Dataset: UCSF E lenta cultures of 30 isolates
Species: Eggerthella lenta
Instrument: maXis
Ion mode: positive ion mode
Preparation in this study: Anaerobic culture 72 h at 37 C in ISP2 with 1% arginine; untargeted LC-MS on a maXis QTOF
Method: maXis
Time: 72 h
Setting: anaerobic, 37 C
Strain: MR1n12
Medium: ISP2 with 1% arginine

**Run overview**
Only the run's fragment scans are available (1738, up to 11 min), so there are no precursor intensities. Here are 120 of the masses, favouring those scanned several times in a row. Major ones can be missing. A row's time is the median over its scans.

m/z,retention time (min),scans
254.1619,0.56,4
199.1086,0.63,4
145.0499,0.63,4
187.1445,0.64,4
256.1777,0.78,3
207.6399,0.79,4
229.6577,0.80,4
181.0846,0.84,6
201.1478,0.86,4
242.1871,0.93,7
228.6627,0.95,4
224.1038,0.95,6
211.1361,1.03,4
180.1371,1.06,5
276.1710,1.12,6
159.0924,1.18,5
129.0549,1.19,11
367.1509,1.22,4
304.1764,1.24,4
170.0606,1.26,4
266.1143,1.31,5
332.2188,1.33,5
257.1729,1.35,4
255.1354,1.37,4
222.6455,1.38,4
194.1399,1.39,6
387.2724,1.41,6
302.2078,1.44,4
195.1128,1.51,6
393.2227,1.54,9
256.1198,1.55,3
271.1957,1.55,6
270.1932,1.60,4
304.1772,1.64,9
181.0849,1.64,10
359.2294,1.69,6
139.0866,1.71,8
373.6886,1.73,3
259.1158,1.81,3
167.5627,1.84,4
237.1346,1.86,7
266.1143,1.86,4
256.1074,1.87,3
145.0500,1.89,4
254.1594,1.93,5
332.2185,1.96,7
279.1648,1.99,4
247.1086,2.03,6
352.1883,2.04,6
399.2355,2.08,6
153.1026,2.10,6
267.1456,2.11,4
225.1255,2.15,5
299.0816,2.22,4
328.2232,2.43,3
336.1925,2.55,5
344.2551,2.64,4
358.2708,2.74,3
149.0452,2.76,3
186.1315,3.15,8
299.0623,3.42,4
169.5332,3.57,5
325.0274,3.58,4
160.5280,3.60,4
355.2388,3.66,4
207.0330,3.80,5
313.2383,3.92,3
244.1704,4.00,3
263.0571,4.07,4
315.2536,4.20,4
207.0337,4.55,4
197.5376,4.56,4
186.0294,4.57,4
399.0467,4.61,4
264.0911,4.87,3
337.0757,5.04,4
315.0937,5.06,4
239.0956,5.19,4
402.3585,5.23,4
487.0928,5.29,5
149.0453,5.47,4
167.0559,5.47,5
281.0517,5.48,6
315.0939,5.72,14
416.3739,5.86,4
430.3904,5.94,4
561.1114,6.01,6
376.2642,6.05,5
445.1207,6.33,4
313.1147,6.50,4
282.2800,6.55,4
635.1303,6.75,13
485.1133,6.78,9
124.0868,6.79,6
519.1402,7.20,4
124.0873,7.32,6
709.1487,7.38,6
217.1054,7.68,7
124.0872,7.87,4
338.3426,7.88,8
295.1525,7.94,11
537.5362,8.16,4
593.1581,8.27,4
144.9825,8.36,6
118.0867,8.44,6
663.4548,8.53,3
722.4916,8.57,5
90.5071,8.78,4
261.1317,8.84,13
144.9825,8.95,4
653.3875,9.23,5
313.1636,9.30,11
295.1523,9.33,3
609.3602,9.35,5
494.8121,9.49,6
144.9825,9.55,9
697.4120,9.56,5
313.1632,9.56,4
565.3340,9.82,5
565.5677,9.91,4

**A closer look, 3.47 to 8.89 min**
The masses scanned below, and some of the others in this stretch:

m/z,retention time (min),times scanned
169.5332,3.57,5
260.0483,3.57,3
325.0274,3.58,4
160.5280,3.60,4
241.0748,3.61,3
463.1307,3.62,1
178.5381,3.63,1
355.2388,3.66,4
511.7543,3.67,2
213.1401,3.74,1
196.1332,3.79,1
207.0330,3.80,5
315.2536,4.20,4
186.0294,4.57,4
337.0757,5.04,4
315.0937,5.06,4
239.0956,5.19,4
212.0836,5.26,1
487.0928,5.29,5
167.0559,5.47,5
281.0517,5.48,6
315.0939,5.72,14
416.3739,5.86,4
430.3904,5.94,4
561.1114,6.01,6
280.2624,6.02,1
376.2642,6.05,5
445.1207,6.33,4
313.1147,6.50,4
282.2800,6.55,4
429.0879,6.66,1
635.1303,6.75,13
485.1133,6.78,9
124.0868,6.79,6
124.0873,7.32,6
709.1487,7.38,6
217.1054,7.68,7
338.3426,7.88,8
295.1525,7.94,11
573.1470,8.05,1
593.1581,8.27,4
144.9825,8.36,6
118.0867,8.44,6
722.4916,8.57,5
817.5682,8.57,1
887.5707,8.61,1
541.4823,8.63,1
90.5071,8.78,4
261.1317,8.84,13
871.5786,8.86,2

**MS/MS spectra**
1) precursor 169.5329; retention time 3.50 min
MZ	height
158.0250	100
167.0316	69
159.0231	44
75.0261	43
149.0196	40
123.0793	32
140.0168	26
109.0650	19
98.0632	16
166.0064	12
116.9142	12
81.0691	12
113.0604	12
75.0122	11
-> Unassigned.

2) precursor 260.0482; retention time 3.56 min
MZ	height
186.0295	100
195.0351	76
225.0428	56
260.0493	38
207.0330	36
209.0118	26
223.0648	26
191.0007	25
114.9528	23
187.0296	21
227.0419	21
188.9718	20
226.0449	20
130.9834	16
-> Likely metal adduct ion. Estimated probability 0.54.

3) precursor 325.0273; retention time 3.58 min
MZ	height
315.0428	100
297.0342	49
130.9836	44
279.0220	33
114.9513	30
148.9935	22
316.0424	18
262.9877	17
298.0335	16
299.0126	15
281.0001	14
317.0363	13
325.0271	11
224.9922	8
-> Probably not a sample metabolite as such: calcium adduct ion, CaC9H17O8S+. Estimated probability 0.61.

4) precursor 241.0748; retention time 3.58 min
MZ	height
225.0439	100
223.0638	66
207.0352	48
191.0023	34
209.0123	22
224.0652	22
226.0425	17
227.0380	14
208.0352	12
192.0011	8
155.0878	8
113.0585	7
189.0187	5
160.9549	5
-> Likely siloxane background ion. Estimated probability 0.95.

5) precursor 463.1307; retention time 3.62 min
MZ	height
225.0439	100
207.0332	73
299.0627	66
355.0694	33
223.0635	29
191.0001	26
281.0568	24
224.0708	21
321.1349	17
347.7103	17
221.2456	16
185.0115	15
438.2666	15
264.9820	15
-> Likely siloxane background ion. Estimated probability 0.79.

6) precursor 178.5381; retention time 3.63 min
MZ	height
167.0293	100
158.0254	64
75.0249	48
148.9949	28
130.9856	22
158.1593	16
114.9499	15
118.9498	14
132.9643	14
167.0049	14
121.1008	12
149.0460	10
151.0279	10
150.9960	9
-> No annotation.

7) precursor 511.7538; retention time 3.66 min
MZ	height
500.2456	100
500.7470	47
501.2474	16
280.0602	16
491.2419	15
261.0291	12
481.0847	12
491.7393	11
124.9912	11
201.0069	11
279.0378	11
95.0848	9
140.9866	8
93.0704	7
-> Low-mass fragments fit 93.0704 C7H9+.

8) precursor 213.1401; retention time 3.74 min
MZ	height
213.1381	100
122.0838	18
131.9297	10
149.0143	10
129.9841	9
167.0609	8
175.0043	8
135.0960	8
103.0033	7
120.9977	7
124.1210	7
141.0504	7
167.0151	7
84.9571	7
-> Tentative composition C14H17N2+. This spectrum alone may not be enough to confirm it.

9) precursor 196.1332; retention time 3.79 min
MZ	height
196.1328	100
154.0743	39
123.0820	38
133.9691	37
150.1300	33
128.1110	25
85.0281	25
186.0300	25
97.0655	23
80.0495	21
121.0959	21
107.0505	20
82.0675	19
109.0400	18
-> Tentative composition C11H18NO2+.

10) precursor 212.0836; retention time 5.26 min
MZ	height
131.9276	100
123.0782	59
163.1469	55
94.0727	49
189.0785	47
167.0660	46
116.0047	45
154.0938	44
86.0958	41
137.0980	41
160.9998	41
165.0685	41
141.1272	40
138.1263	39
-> Low-mass fragments fit 86.0958 C5H12N+. Commonly read as 86.0958 (leucine or isoleucine immonium), though other structures fit.

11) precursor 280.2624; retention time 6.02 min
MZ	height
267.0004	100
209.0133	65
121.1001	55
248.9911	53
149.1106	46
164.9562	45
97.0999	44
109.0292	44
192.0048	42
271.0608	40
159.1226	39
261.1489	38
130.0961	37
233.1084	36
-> Tentative composition C18H34NO+. A better scan would help confirm this. Some main peaks are unassigned, so the spectrum may be mixed.

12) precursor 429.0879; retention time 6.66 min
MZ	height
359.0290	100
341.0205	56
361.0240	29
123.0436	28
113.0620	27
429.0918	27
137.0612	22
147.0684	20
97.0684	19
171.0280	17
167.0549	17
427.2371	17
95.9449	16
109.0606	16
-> Losses from the precursor: C5H8 to 361.0240.

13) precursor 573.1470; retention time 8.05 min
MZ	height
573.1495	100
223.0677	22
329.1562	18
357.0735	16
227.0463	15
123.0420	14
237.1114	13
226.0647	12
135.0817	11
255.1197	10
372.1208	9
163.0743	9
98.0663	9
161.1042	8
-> Low-mass fragments fit 135.0817 C9H11O+.

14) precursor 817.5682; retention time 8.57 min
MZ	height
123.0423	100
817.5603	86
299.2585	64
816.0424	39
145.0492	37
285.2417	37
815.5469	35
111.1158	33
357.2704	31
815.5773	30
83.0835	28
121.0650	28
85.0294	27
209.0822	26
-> Low-mass fragments fit 85.0294 C4H5O2+.

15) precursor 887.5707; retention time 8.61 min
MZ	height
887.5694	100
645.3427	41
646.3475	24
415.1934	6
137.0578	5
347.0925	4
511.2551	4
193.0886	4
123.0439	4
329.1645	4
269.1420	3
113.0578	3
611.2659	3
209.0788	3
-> Unknown.

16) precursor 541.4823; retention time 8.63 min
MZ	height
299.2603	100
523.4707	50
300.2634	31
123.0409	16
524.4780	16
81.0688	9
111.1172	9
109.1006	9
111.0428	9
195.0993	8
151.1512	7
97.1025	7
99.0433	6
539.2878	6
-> Ion formula C33H65O5+; adduct and structure open. Estimated probability 0.96. Likely class: Glycerolipids.

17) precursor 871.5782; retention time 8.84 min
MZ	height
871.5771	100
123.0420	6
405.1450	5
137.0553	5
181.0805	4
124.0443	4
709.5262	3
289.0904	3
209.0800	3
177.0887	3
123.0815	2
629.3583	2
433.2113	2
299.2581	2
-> Losses from the precursor: C6H10O5 to 709.5262. Low-mass fragments fit 123.0815 C8H11O+.

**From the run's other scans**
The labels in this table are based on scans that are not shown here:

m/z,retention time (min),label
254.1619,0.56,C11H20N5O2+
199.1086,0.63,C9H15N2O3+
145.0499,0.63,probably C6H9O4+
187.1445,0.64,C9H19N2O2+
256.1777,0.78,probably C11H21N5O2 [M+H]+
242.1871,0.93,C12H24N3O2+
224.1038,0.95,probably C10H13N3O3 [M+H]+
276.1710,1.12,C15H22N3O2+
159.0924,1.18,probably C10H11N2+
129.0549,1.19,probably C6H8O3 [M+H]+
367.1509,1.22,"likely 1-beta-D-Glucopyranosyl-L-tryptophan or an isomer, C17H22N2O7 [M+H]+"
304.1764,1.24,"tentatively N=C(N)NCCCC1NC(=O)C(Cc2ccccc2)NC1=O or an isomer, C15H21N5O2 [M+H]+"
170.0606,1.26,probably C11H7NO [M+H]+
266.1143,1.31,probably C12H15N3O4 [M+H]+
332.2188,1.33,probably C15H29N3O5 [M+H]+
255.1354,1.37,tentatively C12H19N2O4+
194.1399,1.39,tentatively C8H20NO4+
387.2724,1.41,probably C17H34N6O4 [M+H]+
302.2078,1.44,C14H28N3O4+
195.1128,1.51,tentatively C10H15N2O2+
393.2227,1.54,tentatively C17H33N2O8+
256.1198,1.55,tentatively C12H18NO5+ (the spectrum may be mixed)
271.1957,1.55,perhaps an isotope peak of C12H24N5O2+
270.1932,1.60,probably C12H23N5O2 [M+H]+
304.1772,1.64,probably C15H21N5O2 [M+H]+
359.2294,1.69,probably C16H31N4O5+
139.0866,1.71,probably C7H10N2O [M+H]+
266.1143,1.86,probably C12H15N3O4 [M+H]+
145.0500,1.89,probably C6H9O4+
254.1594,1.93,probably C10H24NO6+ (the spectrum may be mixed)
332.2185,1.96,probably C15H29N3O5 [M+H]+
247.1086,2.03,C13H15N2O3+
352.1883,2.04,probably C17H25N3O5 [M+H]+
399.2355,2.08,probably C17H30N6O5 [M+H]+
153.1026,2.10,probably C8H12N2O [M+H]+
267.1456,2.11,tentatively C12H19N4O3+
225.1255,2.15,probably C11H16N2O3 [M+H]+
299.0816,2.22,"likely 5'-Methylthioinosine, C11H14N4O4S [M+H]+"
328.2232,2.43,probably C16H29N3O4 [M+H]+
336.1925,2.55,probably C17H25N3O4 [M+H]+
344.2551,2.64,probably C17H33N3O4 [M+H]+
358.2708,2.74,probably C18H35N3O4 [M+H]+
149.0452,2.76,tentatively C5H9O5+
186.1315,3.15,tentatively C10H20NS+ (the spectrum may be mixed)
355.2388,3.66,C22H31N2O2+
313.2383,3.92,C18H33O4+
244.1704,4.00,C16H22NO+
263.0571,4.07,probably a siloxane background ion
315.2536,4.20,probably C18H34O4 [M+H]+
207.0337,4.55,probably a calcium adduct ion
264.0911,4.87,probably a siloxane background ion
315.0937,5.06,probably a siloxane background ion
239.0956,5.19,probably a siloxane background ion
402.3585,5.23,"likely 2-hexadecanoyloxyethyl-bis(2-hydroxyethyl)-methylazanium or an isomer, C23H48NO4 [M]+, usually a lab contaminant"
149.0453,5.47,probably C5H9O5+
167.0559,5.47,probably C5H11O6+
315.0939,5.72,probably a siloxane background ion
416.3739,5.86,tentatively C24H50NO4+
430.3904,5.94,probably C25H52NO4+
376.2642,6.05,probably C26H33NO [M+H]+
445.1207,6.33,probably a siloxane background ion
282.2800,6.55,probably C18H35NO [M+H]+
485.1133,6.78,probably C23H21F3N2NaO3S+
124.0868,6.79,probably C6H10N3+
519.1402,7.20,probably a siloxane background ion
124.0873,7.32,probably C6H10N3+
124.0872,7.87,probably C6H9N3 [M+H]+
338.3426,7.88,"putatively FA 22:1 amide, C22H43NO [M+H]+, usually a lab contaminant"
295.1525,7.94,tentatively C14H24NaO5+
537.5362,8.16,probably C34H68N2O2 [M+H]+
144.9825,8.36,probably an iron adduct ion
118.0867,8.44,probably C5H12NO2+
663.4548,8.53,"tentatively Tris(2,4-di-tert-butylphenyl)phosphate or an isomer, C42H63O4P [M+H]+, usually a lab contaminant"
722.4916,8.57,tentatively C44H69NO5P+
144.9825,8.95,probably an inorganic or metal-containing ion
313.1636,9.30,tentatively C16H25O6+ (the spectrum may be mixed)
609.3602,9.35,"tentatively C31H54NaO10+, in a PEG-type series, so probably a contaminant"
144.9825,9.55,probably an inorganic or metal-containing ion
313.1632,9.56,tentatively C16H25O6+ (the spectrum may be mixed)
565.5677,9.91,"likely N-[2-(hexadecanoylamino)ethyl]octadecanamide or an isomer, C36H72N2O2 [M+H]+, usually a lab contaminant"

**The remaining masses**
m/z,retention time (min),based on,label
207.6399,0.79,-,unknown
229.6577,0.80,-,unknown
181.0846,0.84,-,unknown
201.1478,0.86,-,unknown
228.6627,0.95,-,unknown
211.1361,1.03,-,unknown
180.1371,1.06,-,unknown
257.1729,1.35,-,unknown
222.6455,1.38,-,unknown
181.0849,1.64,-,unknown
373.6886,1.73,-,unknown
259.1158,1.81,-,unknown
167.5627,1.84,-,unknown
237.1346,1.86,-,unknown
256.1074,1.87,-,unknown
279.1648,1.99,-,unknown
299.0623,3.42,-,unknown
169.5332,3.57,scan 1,unknown
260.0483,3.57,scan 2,probably a metal adduct ion
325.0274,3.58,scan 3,probably a calcium adduct ion
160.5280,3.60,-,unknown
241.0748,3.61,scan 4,probably a siloxane background ion
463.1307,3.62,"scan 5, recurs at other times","probably a siloxane background ion (perhaps background, or a peak's tail)"
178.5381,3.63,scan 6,unknown
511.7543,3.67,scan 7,unknown
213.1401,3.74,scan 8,tentatively C14H17N2+
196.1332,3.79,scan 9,tentatively C11H18NO2+
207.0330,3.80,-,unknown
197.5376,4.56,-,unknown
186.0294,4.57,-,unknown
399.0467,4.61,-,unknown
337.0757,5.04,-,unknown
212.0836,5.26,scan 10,unknown
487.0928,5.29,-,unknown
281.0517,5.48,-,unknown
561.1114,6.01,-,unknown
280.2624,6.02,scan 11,tentatively C18H34NO+ (the spectrum may be mixed)
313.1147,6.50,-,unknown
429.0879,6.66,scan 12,unknown
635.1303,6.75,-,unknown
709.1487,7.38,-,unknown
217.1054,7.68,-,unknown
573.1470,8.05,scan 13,unknown
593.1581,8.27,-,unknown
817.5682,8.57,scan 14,unknown
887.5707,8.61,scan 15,unknown
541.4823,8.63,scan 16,C33H65O5+
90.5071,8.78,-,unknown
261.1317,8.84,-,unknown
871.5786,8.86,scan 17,unknown
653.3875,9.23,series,"probably a PEG-type polymer or detergent, one of a series with steps of C2H4O"
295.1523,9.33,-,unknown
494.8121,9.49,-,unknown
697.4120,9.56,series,"probably a PEG-type polymer or detergent, one of a series with steps of C2H4O"
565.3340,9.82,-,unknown